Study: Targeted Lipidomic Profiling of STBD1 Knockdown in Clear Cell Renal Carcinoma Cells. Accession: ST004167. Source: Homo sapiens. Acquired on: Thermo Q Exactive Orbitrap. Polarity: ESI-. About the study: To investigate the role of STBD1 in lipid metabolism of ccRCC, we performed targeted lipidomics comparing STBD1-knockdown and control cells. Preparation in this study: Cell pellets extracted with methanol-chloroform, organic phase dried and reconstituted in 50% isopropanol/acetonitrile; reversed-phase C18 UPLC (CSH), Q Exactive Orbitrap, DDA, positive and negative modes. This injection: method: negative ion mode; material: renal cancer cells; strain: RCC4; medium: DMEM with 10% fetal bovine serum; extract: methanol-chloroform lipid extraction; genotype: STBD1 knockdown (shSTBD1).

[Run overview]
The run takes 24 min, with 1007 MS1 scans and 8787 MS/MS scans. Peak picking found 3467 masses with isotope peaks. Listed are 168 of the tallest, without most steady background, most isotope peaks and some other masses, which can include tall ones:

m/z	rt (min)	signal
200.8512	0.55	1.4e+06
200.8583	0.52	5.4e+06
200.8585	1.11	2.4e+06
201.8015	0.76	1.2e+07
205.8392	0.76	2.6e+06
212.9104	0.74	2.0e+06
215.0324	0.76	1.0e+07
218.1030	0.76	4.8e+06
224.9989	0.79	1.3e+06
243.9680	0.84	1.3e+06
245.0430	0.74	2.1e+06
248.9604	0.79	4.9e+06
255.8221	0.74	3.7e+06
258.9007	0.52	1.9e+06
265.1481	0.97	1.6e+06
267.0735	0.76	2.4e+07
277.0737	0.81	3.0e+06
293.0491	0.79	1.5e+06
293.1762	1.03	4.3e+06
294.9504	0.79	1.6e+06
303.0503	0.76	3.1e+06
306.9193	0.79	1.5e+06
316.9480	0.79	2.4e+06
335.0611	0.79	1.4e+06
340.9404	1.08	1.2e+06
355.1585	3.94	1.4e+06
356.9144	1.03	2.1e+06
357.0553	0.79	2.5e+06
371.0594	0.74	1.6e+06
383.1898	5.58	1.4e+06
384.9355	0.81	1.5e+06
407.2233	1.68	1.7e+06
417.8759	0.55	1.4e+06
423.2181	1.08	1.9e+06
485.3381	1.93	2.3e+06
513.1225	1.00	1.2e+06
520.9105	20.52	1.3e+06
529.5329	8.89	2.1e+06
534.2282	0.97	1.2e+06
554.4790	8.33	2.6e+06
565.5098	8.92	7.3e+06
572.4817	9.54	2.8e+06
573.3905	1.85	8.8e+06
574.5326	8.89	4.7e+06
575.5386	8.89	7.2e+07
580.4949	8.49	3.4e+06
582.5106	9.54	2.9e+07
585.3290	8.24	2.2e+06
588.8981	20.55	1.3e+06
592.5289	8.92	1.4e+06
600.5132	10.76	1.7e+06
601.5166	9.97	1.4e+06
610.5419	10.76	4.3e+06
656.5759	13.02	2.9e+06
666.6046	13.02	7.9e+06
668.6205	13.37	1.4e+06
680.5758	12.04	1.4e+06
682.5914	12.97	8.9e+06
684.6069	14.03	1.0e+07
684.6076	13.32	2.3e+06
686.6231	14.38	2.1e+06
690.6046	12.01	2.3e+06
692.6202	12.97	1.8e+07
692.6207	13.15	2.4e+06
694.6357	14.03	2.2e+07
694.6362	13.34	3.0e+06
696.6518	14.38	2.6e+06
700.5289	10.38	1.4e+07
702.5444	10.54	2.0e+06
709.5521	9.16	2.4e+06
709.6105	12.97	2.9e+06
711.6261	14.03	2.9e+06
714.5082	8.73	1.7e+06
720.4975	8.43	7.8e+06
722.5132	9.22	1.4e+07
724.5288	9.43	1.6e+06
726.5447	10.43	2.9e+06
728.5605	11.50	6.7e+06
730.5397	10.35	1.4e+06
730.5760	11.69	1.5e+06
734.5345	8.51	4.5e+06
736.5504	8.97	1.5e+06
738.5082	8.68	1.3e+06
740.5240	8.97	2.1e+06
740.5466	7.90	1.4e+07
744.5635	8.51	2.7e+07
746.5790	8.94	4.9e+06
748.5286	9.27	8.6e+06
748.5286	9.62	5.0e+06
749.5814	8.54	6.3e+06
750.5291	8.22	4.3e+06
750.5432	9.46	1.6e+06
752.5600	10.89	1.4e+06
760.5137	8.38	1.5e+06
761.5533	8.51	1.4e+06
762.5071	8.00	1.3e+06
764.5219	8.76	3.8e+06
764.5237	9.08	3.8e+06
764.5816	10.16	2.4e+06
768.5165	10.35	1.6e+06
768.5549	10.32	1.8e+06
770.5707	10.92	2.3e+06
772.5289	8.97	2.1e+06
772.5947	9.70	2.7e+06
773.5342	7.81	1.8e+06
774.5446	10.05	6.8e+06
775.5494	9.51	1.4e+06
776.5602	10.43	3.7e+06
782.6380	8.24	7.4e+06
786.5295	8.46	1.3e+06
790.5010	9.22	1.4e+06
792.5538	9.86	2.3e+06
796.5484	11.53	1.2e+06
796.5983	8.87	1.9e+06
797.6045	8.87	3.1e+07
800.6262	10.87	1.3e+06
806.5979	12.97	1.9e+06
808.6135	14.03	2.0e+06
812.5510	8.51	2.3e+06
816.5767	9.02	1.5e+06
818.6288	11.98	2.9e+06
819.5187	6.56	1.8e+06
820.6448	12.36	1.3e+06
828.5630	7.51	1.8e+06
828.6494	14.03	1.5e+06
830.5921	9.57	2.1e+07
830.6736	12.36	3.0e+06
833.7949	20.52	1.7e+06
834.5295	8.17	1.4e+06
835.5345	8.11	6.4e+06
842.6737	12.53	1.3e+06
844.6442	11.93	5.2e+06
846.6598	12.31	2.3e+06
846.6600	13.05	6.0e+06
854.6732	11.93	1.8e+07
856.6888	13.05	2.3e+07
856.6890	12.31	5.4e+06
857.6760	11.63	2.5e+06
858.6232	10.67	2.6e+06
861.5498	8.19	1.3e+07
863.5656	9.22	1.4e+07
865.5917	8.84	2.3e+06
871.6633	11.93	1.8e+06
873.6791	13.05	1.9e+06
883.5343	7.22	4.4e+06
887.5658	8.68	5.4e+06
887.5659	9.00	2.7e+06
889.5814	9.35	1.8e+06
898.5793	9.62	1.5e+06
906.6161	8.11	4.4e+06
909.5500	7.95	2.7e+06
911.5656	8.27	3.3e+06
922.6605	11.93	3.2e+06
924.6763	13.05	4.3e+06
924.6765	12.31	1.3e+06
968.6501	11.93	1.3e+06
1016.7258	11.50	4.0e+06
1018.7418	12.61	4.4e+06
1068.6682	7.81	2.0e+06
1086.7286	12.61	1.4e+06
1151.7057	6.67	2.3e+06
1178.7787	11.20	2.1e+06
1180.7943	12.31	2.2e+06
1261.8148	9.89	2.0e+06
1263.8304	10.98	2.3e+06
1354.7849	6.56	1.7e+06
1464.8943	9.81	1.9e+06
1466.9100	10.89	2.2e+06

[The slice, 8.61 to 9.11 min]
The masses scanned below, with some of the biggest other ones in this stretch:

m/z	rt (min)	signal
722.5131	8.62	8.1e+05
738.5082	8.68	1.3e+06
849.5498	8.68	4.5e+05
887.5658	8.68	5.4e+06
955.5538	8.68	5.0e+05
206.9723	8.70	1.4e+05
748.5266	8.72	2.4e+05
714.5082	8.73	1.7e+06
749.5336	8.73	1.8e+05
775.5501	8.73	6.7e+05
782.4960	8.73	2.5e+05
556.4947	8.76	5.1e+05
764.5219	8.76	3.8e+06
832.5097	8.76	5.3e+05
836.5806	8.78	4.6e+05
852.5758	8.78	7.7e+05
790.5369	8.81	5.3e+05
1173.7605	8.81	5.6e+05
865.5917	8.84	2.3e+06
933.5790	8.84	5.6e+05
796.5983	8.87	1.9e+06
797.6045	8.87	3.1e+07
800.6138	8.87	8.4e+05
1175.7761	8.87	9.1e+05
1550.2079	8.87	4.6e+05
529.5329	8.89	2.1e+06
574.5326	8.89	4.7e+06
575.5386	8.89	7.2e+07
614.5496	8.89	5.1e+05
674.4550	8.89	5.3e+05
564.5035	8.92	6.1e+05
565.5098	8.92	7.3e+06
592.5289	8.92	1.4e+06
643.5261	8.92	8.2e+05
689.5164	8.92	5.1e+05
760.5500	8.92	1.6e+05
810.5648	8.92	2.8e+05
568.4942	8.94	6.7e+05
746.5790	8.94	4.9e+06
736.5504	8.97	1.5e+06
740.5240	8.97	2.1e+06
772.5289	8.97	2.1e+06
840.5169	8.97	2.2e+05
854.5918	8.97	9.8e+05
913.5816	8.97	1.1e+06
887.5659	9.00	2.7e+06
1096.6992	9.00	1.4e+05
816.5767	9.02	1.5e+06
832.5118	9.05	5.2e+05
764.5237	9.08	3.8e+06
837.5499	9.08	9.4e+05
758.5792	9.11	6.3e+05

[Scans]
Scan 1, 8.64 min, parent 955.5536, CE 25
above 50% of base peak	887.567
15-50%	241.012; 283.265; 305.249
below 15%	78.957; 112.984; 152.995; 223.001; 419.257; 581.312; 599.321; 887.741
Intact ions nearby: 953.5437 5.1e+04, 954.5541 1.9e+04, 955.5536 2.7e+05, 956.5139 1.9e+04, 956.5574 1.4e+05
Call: Lipid PI 38:3 (C47H85O13P, [M-H+HCOONa]-); chains and positions are not fixed. This ion alone may not settle the call. Confidence 0.92.
Peaks:
  887.567 C47H84O13P-
  305.249 C20H33O2-
  283.265 C18H35O2-

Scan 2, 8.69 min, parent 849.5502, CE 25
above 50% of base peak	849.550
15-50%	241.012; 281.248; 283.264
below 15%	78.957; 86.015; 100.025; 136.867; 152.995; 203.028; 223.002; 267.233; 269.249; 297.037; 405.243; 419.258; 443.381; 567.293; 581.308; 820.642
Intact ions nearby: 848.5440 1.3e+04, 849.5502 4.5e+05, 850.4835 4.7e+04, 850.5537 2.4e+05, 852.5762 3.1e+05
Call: [M-H]- of PI 35:1, C44H83O13P (rule-based lipid annotation).
Peaks:
  849.550 C44H82O13P- precursor
  567.293 C26H48O11P-
  419.258 C28H35O3-
  405.243 C27H33O3-
  297.037 C9H14O9P-
  283.264 C18H35O2-
  281.248 C18H33O2-
  269.249 C17H33O2-
  267.233 C17H31O2-
  241.012 C6H10O8P-
  223.002 C6H8O7P-
  152.995 C3H6O5P-

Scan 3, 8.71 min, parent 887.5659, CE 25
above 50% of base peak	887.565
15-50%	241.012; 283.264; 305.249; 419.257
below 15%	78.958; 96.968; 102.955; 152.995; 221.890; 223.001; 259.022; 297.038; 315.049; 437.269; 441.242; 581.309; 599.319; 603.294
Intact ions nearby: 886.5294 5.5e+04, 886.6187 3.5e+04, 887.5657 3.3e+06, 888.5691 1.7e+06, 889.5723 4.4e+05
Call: Comes out with scan 1, and together they fit one molecule, C47H85O13P, as [M-H+HCOONa]- there and [M-H]- here. [M-H]- of PI 18:0_20:3, C47H85O13P (rule-based lipid annotation).
Peaks:
  887.565 C47H84O13P- precursor
  603.294 C29H48O11P-
  599.319 C27H52O12P-
  581.309 C27H50O11P-
  437.269 C28H37O4-
  419.257 C21H40O6P-
  305.249 C20H33O2-
  297.038 C9H14O9P-
  283.264 C18H35O2-
  259.022 C6H12O9P-
  241.012 C6H10O8P-
  223.001 C6H8O7P-
  152.995 C3H6O5P-

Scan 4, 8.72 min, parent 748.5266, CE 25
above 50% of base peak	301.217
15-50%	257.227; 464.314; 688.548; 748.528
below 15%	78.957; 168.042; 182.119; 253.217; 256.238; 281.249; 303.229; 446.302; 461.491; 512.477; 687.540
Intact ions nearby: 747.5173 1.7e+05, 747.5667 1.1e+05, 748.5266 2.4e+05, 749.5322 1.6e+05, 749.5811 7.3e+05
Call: C43H75NO7P-; most likely C43H76NO7P as [M-H]-. No structure assigned. Confidence 0.86.
Peaks:
  748.528 C43H75NO7P- precursor
  464.314 C23H47NO6P-
  301.217 C20H29O2-
  281.249 C18H33O2-
  257.227 C19H29-
  253.217 C16H29O2-
  182.119 C10H16NO2-
  168.042 C4H11NO4P-

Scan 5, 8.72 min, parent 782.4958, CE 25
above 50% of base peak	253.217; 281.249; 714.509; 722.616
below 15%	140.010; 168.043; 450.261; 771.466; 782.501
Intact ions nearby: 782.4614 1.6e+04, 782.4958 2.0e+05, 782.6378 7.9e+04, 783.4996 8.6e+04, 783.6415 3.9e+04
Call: Probably PE 34:2, C39H74NO8P, as [M-H+HCOONa]-. This ion alone may not settle the call. Confidence 0.87.
Peaks:
  782.501 C40H74NNaO10P- precursor
  714.509 C39H73NO8P-
  450.261 C19H42NNaO7P-
  281.249 C18H33O2-
  253.217 C16H29O2-

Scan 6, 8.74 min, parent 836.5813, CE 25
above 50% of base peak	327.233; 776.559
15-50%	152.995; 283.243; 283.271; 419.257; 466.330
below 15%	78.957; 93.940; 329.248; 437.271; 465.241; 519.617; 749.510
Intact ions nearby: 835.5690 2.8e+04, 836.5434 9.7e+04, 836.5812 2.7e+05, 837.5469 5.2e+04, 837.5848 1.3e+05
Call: A weak lead: PC O-38:6, C46H82NO7P, [M+HCOO]-. Confidence 0.67.
Peaks:
  776.559 C45H79NO7P-
  749.510 C43H74O8P-
  466.330 C23H49NO6P-
  465.241 C25H38O6P-
  419.257 C21H40O6P-
  329.248 C22H33O2-
  327.233 C22H31O2-
  283.243 C21H31-
  152.995 C3H6O5P-

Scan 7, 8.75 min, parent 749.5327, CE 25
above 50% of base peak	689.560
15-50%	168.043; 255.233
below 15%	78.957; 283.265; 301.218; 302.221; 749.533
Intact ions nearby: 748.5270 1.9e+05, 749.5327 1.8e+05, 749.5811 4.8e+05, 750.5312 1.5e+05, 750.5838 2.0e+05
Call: Tentative composition C43H75NO7P-. The selected precursor is its M+1 isotope peak. The spectrum may be mixed.

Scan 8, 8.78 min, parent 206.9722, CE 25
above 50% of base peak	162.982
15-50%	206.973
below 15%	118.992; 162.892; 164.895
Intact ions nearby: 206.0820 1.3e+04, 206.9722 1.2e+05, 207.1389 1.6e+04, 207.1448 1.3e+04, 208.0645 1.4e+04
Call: Likely inorganic or metal-containing ion. Confidence 0.80.

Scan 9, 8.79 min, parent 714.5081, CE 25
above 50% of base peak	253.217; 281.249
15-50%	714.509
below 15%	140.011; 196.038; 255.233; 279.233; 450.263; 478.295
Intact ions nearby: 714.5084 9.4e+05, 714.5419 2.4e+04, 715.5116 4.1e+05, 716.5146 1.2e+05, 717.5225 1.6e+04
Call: Comes out with scan 5, and the two masses fit one molecule, C39H74NO8P, as [M-H+HCOONa]- there and [M-H]- here. Fragments are those of a phosphatidylethanolamine. Mass fits PE 16:1_18:1, C39H74NO8P, as [M-H]-.
Peaks:
  714.509 C39H73NO8P- precursor
  478.295 C23H45NO7P-
  281.249 C18H33O2-
  279.233 C18H31O2-
  255.233 C16H31O2-
  253.217 C16H29O2-
  140.011 C2H7NO4P-

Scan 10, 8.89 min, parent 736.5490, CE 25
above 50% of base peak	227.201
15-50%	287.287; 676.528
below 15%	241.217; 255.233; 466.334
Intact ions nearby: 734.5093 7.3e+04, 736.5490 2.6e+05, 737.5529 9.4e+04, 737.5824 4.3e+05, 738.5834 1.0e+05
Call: A weak lead: PC O-30:0, C38H78NO7P, [M+HCOO]-. Confidence 0.69.
Peaks:
  676.528 C37H75NO7P-
  255.233 C16H31O2-
  241.217 C15H29O2-
  227.201 C14H27O2-

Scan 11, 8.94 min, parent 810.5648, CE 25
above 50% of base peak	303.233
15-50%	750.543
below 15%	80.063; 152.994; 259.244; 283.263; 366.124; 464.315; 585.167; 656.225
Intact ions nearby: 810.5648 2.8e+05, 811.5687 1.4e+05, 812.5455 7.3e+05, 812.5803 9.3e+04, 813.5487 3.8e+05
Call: C45H81NO9P-; most likely C44H80NO7P as [M+HCOO]-. No structure assigned. Confidence 0.96. Likely class: Glycerophospholipids.
Peaks:
  750.543 C43H77NO7P-
  464.315 C23H47NO6P-
  303.233 C20H31O2-

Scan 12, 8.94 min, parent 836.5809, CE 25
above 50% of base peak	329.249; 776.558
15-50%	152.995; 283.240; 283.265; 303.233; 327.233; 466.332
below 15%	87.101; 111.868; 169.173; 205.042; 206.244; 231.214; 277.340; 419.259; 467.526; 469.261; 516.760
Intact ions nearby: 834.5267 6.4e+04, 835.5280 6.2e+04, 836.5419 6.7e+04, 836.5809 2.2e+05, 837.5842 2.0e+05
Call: Probably PC O-38:6, C46H82NO7P, as [M+HCOO]-. Confidence 0.87.
Peaks:
  776.558 C45H79NO7P-
  466.332 C30H44NO3-
  419.259 C28H35O3-
  329.249 C22H33O2-
  327.233 C22H31O2-
  303.233 C20H31O2-
  283.265 C18H35O2-
  152.995 C3H6O5P-

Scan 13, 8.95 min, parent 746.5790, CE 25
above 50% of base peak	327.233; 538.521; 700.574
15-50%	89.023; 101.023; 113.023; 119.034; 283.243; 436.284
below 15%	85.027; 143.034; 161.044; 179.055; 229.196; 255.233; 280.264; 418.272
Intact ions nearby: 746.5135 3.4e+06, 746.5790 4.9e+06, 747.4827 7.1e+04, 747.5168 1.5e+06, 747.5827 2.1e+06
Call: The ion is C41H80NO10-. Confidence 0.98.
Peaks:
  700.574 C40H78NO8-
  538.521 C34H68NO3-
  327.233 C22H31O2-
  283.243 C21H31-
  280.264 C18H34NO-
  255.233 C16H31O2-
  229.196 C17H25-
  179.055 C6H11O6-
  143.034 C6H7O4-

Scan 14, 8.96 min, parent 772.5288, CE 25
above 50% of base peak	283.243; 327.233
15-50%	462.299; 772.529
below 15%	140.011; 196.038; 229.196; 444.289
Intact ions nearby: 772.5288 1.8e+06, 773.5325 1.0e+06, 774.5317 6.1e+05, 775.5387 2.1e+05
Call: The ion is C45H75NO7P-. Confidence 1.00.
Peaks:
  772.529 C45H75NO7P- precursor
  462.299 C23H45NO6P-
  444.289 C23H43NO5P-
  327.233 C22H31O2-
  283.243 C21H31-
  229.196 C17H25-

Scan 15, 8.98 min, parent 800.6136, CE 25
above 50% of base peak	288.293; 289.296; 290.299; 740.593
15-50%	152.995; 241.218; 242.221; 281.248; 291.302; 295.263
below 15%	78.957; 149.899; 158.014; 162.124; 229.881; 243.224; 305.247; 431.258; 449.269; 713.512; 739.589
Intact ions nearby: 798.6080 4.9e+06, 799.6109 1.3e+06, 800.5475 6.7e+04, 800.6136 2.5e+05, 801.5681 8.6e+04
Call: Losses from the precursor: C2H4O2 to 740.593.

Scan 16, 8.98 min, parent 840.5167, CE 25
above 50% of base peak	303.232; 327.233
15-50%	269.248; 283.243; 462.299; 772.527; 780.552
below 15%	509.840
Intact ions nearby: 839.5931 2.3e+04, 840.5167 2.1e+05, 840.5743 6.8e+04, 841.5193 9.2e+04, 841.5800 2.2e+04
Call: Lipid PE O-40:8 (C45H76NO7P, [M-H+HCOONa]-); chains and positions are not fixed. This ion alone may not settle the call. Confidence 0.91.
Peaks:
  327.233 C22H31O2-
  303.232 C20H31O2-
  283.243 C21H31-
  269.248 C17H33O2-

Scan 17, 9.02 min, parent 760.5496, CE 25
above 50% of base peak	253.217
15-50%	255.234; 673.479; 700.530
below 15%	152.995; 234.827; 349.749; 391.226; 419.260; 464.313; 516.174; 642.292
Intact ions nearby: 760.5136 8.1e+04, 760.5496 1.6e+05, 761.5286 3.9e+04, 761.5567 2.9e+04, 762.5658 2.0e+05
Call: C41H79NO9P-; most likely C40H78NO7P as [M+HCOO]-. No structure assigned. Confidence 0.88. Likely class: Glycerophospholipids.
Peaks:
  700.530 C39H75NO7P-
  391.226 C19H36O6P-
  255.234 C16H31O2-
  253.217 C16H29O2-
  152.995 C3H6O5P-

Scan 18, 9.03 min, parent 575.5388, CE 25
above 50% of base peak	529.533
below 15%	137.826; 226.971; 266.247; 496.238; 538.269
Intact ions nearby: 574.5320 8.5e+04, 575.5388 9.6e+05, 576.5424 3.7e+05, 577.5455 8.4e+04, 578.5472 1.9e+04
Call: Likely inorganic or metal-containing ion. Confidence 0.65.

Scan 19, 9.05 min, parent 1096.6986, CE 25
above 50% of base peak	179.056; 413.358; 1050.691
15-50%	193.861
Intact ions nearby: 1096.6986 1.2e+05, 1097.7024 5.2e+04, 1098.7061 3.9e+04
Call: The ion is C55H102NO20-. A better scan would help confirm this. Confidence 0.96.
Peaks:
  1050.691 C54H100NO18-
  179.056 C6H11O6-

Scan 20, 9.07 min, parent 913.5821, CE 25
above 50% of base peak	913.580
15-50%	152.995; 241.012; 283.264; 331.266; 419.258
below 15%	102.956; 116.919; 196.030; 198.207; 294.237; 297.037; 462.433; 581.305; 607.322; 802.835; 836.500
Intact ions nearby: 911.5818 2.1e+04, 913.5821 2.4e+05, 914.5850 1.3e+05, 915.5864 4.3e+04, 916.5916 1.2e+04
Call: PI 18:0_22:4, C49H87O13P, [M-H]-; phosphatidylinositol by its class-specific fragments.
Peaks:
  913.580 C49H86O13P- precursor
  419.258 C28H35O3-
  283.264 C18H35O2-
  241.012 C6H10O8P-
  152.995 C3H6O5P-

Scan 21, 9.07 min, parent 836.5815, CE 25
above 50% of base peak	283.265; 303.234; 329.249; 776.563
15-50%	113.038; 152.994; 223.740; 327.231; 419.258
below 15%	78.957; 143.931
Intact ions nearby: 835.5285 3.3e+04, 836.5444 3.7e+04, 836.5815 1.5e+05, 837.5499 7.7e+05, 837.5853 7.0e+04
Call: A weak lead: PC O-38:6, C46H82NO7P, [M+HCOO]-. Confidence 0.52.
Peaks:
  419.258 C21H40O6P-
  329.249 C22H33O2-
  327.231 C15H36O5P-
  283.265 C18H35O2-
  113.038 C2H10O3P-

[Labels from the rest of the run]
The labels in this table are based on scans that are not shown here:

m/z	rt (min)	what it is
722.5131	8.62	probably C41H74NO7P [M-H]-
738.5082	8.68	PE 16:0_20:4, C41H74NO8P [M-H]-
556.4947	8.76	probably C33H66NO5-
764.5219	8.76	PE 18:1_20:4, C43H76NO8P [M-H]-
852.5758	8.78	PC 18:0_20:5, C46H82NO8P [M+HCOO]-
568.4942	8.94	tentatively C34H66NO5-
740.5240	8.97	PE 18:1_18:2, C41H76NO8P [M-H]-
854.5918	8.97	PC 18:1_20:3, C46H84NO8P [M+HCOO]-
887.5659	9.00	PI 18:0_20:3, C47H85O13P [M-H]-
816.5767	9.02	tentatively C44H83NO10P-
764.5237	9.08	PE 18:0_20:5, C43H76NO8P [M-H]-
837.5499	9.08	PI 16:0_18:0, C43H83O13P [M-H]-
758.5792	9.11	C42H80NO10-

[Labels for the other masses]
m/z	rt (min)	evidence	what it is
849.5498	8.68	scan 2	PI 35:1, C44H83O13P [M-H]-
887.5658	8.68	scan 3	PI 18:0_20:3, C47H85O13P [M-H]-
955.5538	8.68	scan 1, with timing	probably [M-H+HCOONa]- of the molecule that gives 887.5658 (PI 18:0_20:3)
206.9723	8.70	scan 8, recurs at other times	probably an inorganic or metal-containing ion (perhaps background, or a peak's tail)
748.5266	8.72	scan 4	probably C43H76NO7P [M-H]-
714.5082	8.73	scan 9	PE 16:1_18:1, C39H74NO8P [M-H]-
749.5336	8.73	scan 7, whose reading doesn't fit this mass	unknown
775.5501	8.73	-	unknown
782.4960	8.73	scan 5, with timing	probably [M-H+HCOONa]- of the molecule that gives 714.5082 (PE 16:1_18:1)
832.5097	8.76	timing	probably [M-H+HCOONa]- of the molecule that gives 764.5219 (PE 18:1_20:4)
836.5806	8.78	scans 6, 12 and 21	likely PC O-38:6, C46H82NO7P [M+HCOO]-
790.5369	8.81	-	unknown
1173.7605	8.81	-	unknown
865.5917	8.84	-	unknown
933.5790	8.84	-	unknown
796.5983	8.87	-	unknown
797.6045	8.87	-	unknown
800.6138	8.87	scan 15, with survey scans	probably an isotope peak of 797.6045
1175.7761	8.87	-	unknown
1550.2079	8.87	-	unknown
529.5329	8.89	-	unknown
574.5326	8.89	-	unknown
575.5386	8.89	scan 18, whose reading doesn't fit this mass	unknown
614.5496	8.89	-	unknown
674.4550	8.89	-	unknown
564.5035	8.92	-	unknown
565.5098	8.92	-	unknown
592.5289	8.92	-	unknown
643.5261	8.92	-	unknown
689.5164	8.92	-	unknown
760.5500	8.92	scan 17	probably C40H78NO7P [M+HCOO]-
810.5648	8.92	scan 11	probably C44H80NO7P [M+HCOO]-
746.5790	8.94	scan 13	C41H80NO10-
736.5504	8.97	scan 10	tentatively PC O-30:0, C38H78NO7P [M+HCOO]-
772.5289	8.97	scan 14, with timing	probably [M-H]- of the molecule that gives 840.5169 (likely PE O-40:8)
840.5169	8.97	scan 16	likely PE O-40:8, C45H76NO7P [M-H+HCOONa]-
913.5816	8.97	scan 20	PI 18:0_22:4, C49H87O13P [M-H]-
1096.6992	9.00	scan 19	probably C55H102NO20-
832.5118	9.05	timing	probably [M-H+HCOONa]- of the molecule that gives 764.5237 (PE 18:0_20:5)

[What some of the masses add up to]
- At 8.68 min, 2 masses probably come from one molecule, PI 18:0_20:3 (C47H85O13P): 887.5658 [M-H]- and 955.5538 [M-H+HCOONa]-.
- At 8.73 min, 2 masses probably come from one molecule, PE 16:1_18:1 (C39H74NO8P): 714.5082 [M-H]- and 782.4960 [M-H+HCOONa]-.
- At 8.76 min, 2 masses probably come from one molecule, PE 18:1_20:4 (C43H76NO8P): 764.5219 [M-H]- and 832.5097 [M-H+HCOONa]-.
- At 8.97 min, 2 masses probably come from one molecule, likely PE O-40:8 (C45H76NO7P): 840.5169 [M-H+HCOONa]- and 772.5289 [M-H]-.
- At 9.08 min, 2 masses probably come from one molecule, PE 18:0_20:5 (C43H76NO8P): 764.5237 [M-H]- and 832.5118 [M-H+HCOONa]-.